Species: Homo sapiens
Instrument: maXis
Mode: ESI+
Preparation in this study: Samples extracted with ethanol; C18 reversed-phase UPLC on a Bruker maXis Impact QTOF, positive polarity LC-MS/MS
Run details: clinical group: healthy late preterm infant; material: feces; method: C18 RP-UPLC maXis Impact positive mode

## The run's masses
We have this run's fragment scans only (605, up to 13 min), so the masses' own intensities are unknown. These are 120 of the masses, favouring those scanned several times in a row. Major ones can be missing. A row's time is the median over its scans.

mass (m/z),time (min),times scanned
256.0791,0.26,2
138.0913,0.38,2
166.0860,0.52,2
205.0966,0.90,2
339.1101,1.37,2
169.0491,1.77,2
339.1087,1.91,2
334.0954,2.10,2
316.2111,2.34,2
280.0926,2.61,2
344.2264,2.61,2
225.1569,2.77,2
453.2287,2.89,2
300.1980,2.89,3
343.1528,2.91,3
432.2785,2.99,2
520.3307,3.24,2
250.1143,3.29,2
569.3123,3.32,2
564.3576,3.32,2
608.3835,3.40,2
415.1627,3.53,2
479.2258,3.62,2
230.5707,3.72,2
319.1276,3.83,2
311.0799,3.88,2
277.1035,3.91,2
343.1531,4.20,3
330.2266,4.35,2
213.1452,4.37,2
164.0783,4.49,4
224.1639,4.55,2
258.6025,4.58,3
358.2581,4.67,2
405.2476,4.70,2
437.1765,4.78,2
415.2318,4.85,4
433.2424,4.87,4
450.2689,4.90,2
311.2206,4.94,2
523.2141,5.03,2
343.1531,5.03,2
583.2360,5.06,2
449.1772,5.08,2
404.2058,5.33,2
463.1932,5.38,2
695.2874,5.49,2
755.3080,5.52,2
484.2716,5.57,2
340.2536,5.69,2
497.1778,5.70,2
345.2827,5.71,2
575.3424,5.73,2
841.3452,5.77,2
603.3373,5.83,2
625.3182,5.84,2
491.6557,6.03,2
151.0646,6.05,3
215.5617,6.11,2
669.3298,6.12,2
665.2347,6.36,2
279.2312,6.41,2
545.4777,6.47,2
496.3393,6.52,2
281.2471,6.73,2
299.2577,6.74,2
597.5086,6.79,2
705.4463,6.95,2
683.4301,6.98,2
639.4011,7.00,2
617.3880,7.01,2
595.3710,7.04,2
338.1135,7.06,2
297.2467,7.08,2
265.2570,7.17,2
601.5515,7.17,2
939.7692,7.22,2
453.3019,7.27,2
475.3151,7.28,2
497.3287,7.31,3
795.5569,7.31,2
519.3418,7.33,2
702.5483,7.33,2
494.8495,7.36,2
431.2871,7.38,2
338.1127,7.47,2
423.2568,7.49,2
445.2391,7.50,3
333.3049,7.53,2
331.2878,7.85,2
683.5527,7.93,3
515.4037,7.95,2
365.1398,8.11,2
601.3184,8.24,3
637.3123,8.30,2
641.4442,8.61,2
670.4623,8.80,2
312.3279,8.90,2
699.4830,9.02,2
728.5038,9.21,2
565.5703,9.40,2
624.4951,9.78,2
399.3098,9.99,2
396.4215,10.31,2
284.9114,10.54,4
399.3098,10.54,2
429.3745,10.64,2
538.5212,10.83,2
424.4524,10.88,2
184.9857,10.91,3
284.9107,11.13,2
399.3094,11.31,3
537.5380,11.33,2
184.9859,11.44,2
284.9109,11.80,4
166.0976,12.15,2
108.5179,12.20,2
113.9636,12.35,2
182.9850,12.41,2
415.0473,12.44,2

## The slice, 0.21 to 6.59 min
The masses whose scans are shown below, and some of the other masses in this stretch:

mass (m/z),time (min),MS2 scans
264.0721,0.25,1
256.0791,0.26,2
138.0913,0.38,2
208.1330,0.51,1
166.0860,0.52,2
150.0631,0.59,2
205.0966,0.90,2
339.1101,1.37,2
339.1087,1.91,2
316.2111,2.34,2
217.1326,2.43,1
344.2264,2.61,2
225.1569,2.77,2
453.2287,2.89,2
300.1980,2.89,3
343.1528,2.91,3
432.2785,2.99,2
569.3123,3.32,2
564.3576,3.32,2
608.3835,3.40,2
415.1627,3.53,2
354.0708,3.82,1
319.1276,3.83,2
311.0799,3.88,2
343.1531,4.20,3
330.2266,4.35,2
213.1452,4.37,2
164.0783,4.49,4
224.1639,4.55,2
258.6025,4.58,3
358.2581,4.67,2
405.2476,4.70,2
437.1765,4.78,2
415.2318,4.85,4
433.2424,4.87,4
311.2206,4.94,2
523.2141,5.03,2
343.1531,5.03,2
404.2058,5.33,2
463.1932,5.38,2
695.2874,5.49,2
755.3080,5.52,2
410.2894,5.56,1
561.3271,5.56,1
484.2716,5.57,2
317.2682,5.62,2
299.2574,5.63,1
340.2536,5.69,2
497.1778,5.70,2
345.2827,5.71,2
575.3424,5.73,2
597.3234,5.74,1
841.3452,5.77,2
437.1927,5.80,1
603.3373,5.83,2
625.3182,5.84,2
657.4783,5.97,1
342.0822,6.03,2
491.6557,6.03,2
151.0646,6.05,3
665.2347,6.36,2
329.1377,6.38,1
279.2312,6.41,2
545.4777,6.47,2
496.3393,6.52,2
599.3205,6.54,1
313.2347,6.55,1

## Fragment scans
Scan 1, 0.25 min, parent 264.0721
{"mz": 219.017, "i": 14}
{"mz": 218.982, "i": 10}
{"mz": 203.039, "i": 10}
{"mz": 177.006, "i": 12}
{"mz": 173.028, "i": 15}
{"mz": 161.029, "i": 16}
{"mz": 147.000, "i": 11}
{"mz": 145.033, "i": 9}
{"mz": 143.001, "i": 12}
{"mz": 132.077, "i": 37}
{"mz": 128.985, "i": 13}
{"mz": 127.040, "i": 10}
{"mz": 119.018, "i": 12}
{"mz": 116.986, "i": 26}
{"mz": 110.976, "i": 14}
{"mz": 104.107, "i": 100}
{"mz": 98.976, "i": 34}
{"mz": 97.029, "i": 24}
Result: By mass alone: 97.029 C5H5O2+.

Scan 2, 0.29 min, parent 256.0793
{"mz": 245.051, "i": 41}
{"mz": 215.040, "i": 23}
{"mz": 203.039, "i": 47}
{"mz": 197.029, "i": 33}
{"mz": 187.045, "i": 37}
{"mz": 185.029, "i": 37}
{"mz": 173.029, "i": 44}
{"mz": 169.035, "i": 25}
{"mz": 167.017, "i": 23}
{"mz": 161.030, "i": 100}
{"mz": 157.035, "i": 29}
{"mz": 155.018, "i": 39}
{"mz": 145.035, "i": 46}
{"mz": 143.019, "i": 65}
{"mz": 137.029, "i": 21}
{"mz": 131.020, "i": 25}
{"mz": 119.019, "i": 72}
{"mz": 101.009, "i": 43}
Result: Not annotated.

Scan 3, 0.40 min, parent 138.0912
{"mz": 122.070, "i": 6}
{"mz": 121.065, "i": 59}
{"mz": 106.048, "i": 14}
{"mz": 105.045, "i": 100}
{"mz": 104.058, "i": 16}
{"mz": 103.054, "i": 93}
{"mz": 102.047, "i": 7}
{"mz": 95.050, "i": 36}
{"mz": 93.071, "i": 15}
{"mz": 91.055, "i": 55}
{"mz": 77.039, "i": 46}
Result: Neutral losses: NH3 to 121.065, H2O + NH3 to 103.054, CH3NO to 93.071. Assigned ions: 121.065 C8H9O+, 103.054 C8H7+, 91.055 C7H7+, 77.039 C6H5+. The ion is C8H12NO+.

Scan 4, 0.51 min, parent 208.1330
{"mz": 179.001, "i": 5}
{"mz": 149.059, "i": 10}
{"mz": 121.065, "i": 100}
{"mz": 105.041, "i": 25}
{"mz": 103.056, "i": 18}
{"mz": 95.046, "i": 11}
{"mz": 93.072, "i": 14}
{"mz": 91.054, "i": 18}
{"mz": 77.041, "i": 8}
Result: Neutral losses: C3H9N to 149.059. The ion is C12H18NO2+. This scan alone may not settle the call.

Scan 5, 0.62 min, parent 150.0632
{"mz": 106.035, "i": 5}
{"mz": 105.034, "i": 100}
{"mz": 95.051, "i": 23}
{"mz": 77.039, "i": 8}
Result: The ion is C9H9O2+. The selected precursor is its M+1 isotope peak.

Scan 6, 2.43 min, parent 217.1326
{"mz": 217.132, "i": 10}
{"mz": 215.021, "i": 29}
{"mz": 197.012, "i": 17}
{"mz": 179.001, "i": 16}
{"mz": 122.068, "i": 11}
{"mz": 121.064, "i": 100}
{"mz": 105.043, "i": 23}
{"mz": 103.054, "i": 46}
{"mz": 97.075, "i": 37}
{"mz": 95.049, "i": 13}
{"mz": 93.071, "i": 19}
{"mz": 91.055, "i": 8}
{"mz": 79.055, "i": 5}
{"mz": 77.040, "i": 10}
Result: The ion is C13H17N2O+. This scan alone may not settle the call.

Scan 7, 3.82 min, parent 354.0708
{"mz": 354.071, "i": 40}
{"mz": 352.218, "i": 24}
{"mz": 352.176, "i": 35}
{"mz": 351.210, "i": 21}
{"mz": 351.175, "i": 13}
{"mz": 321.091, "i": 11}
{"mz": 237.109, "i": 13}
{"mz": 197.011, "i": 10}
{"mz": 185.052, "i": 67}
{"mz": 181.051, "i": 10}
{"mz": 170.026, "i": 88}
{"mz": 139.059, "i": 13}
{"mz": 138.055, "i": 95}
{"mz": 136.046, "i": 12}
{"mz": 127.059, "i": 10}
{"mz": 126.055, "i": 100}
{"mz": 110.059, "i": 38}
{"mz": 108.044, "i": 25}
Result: Peaks explained: 170.026 C7H8NO2S+, 138.055 C7H8NO2+, 126.055 C6H8NO2+. [M+H]+ of C15H13F2N3O3S, probably 4'-O-Demethyl pantoprazole sulfide, COc1c(CSc2nc3ccc(OC(F)F)cc3[nH]2)[nH]ccc1=O. Likely class: Benzimidazoles.
Chance of each structure for C15H13F2N3O3S [M+H]+:
  4'-O-Demethyl pantoprazole sulfide, COc1c(CSc2nc3ccc(OC(F)F)cc3[nH]2)[nH]ccc1=O 0.79
  none of these 0.21

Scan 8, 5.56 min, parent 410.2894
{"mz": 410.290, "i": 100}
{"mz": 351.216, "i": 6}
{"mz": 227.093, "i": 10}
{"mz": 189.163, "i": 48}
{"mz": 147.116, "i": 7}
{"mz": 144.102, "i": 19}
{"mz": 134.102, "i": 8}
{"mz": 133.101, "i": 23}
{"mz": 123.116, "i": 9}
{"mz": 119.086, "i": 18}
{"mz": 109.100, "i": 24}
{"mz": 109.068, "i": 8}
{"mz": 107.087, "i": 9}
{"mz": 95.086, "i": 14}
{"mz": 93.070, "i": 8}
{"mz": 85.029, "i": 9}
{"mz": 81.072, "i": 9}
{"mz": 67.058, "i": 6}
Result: Neutral losses: C3H9N to 351.216. Assigned product ions: 189.163 C14H21+, 144.102 C7H14NO2+, 133.101 C10H13+, 109.100 C8H13+. Ion C23H40NO5+, likely [M+H]+ of C23H39NO5; structure open.

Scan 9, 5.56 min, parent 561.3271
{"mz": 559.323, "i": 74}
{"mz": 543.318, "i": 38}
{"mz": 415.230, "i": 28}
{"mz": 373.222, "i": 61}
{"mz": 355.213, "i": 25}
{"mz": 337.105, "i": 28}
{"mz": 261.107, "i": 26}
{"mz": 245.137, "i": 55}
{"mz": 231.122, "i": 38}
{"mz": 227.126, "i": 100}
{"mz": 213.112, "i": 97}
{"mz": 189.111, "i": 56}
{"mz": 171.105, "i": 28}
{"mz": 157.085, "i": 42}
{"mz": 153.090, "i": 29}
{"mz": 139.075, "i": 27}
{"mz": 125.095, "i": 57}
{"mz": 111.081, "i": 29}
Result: Neutral losses: H2O to 543.318. Best ion formula, uncertain: C28H49O11+. This scan alone may not settle the call.

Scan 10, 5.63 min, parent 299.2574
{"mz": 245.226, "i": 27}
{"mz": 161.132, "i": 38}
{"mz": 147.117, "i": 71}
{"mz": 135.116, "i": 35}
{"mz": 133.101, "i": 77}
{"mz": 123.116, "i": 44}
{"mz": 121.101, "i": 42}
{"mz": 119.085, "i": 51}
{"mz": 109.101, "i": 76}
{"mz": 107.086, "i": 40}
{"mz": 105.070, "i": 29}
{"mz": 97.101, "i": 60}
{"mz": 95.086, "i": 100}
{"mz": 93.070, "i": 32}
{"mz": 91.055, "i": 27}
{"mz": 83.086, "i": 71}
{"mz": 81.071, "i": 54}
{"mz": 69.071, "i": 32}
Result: Neutral losses: 3 H2O to 245.226. Fragment formulas: 133.101 C10H13+, 109.101 C8H13+, 95.086 C7H11+. Tentatively the lipid FA 18:1;O (C18H34O3, [M+H]+).

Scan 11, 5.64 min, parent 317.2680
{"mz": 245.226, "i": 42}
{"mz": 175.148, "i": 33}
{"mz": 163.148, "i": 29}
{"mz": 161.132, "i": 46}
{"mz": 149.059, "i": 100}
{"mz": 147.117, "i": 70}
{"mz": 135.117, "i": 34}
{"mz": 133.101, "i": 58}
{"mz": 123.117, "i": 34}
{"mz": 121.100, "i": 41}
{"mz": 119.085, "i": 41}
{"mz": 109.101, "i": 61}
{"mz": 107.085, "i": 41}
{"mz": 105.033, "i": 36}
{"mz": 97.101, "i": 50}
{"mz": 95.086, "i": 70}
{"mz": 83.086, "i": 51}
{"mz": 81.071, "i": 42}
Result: Assigned product ions: 147.117 C11H15+, 133.101 C10H13+, 109.101 C8H13+, 97.101 C7H13+, 95.086 C7H11+, 83.086 C6H11+. The ion is C18H37O4+.

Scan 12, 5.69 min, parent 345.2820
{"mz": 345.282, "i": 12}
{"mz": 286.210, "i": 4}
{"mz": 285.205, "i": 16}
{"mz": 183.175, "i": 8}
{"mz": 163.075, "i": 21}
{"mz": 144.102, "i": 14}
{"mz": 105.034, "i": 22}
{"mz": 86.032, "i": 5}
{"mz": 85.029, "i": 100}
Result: Best ion formula, uncertain: C19H38NO4+. The selected precursor is its M+1 isotope peak.

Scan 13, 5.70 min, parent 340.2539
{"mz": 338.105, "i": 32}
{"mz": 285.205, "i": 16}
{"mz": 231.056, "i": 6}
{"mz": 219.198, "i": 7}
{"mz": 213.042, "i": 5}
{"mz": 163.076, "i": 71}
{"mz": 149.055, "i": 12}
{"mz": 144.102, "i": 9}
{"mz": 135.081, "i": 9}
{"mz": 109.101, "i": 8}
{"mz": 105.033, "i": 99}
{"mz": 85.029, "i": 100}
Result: By mass alone: 135.081 C9H11O+, 109.101 C8H13+, 85.029 C4H5O2+.

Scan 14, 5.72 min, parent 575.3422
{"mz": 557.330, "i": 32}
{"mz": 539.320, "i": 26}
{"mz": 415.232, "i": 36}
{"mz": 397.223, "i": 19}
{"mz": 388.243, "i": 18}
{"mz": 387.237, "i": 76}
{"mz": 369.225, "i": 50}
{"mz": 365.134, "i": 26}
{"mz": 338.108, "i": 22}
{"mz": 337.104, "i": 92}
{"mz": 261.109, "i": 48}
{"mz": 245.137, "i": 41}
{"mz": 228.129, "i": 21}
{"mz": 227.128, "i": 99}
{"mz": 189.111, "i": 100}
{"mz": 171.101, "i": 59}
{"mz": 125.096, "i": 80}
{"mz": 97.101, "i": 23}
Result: Neutral losses: H2O to 557.330, 2 H2O to 539.320. Assigned product ions: 227.128 C12H19O4+, 189.111 C9H17O4+. Best ion formula, uncertain: C29H51O11+.

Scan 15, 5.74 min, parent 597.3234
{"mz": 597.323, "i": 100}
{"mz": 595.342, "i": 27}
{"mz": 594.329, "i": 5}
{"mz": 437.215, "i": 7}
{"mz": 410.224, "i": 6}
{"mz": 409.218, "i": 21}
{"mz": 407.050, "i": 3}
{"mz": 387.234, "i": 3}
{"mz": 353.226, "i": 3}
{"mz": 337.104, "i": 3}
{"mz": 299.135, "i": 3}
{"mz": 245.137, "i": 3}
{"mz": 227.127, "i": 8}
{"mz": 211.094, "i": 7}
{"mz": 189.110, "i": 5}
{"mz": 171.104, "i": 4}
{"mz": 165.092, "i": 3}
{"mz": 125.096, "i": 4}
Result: Best ion formula, uncertain: C29H50NaO11+. Another ion of the same compound would help confirm this.

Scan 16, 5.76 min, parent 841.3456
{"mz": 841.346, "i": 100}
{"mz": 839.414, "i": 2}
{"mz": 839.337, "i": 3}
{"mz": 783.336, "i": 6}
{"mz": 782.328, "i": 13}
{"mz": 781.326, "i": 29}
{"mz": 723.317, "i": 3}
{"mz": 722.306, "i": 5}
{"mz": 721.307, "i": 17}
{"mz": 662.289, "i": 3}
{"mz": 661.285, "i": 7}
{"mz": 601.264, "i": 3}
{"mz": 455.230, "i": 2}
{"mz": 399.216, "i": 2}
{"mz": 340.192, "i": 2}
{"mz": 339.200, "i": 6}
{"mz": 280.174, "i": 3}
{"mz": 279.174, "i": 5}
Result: Neutral losses: C2H4O2 to 781.326, C6H12O6 to 661.285.

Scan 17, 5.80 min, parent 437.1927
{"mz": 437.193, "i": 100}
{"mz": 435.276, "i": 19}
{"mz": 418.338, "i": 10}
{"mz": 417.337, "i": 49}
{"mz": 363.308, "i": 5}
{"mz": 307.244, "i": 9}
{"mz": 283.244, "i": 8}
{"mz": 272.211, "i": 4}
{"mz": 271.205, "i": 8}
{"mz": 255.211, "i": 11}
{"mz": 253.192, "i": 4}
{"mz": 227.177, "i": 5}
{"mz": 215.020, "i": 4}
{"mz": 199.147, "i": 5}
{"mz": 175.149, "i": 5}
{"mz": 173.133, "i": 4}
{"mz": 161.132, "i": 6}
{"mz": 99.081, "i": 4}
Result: Best ion formula, uncertain: C24H30NaO6+. This scan alone may not settle the call.

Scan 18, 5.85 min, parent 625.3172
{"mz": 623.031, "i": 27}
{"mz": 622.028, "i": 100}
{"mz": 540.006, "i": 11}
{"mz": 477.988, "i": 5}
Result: Best ion formula, uncertain: C30H50NaO12+. This scan alone may not settle the call. Much of the strong signal is not assigned to this ion.

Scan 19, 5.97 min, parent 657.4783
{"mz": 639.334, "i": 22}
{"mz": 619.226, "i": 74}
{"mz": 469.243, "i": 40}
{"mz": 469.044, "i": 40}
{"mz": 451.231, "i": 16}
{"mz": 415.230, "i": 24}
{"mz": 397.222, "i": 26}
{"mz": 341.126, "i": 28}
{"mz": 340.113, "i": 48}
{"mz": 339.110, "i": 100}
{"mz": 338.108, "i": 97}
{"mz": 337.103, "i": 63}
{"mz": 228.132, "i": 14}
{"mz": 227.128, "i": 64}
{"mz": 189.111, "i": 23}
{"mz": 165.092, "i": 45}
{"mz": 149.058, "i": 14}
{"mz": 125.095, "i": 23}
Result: Best ion formula, uncertain: C33H69O12+. The call may need more than this one scan.

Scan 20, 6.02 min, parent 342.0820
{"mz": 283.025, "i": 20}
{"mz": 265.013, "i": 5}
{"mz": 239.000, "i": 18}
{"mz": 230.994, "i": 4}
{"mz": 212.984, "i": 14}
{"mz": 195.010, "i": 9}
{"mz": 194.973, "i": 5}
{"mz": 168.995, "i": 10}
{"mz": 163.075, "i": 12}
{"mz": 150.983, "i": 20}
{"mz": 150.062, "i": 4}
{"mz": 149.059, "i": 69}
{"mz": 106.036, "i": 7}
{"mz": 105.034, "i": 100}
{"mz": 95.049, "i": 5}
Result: By mass alone: 95.049 C6H7O+. Formula candidates: C9H23NNaO7P2+ 0.22.

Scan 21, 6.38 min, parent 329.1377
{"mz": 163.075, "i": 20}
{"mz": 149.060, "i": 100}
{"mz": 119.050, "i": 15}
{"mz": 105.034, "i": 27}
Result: Assigned product ions: 163.075 C10H11O2+, 149.060 C9H9O2+, 105.034 C7H5O+. [M+H]+ of C19H20O5; best candidate, uncertain: 2-(2-benzoyloxyethoxy)ethyl 4-methylbenzoate, Cc1ccc(C(=O)OCCOCCOC(=O)c2ccccc2)cc1. Likely class: Benzene and substituted derivatives.
Chance of each structure for C19H20O5 [M+H]+:
  2-(2-benzoyloxyethoxy)ethyl 4-methylbenzoate, Cc1ccc(C(=O)OCCOCCOC(=O)c2ccccc2)cc1 0.60
  none of these 0.40

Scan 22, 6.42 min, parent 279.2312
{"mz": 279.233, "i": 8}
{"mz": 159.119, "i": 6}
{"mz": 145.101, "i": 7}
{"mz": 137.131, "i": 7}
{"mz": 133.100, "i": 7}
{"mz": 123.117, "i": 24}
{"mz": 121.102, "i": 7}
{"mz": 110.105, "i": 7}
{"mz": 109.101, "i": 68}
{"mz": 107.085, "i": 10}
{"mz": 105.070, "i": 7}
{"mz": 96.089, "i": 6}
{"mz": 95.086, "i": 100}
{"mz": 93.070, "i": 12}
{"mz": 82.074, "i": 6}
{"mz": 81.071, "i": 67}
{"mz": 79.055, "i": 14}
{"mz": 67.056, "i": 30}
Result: Assigned ions: 109.101 C8H13+, 95.086 C7H11+, 81.071 C6H9+. Likely the lipid FA 18:3 (C18H30O2, [M+H]+).

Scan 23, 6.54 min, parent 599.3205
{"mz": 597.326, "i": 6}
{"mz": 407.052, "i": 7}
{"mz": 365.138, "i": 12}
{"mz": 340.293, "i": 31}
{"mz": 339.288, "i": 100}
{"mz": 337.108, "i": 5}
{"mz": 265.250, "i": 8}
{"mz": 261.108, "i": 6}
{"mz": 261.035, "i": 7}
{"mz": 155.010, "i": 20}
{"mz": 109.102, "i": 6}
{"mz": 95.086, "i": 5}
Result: Best ion formula, uncertain: C27H52O12P+. This scan alone may not settle the call.

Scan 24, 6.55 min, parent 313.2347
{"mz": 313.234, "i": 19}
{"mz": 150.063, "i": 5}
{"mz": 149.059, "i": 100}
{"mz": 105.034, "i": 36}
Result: Formula candidates: C16H34NaO4+ 0.09.

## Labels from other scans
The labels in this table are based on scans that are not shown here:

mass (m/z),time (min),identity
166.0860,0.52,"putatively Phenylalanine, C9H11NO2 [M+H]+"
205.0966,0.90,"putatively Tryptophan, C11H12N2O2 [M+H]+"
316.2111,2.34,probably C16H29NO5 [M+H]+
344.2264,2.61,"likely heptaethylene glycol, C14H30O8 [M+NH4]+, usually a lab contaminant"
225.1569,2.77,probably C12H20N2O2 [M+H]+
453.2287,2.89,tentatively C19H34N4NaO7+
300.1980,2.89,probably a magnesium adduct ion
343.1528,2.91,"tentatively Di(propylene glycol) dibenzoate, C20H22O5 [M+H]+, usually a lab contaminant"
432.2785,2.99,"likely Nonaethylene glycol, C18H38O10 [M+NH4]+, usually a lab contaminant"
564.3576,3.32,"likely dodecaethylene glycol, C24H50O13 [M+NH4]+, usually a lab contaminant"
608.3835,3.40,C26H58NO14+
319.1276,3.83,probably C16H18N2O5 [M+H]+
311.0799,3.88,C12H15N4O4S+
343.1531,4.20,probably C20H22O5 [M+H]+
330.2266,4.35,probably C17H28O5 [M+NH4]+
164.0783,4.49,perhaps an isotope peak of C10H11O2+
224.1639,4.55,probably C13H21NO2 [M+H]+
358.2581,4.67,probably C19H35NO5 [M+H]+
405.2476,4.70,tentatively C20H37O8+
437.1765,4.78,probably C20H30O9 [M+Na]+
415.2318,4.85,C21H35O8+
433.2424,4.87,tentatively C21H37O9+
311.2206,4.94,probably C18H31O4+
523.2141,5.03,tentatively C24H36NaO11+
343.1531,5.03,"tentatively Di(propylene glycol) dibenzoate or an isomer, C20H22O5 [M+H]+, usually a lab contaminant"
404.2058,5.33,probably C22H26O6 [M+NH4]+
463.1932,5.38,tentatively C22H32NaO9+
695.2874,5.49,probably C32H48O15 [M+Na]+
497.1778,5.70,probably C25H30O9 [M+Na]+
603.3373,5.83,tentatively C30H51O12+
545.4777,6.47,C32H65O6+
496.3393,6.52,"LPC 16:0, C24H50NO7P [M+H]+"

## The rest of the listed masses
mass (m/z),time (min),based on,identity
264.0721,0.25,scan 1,unknown
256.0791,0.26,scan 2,unknown
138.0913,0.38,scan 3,C8H12NO+
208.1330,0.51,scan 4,probably C12H18NO2+
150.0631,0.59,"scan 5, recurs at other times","perhaps an isotope peak of C9H9O2+ (perhaps background, or a peak's tail)"
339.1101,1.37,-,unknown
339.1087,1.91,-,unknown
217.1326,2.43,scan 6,probably C13H17N2O+
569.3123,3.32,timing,"probably [M+Na]+ of the molecule that gives 564.3576 (likely dodecaethylene glycol), usually a lab contaminant"
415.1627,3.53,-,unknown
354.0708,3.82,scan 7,"likely 4'-O-Demethyl pantoprazole sulfide, C15H13F2N3O3S [M+H]+"
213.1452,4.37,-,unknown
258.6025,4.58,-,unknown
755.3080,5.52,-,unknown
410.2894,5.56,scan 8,probably C23H39NO5 [M+H]+
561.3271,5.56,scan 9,tentatively C28H49O11+
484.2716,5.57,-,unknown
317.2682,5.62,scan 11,C18H37O4+
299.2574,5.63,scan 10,"tentatively FA 18:1;O, C18H34O3 [M+H]+"
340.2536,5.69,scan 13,unknown
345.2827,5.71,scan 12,perhaps an isotope peak of C19H38NO4+
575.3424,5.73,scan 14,tentatively C29H51O11+
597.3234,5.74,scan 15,tentatively C29H50NaO11+
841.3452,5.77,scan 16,unknown
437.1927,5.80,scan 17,tentatively C24H30NaO6+
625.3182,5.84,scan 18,tentatively C30H50NaO12+ (the spectrum may be mixed)
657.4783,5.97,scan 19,tentatively C33H69O12+
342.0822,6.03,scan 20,unknown
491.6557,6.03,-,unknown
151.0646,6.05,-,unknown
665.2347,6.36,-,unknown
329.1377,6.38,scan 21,"tentatively 2-(2-benzoyloxyethoxy)ethyl 4-methylbenzoate, C19H20O5 [M+H]+, usually a lab contaminant"
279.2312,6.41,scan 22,"likely FA 18:3, C18H30O2 [M+H]+"
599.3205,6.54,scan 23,tentatively C27H52O12P+
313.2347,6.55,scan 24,unknown

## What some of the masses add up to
- At 3.32 min, 2 masses probably come from one molecule, likely dodecaethylene glycol (C24H50O13), usually a lab contaminant: 564.3576 [M+NH4]+ and 569.3123 [M+Na]+.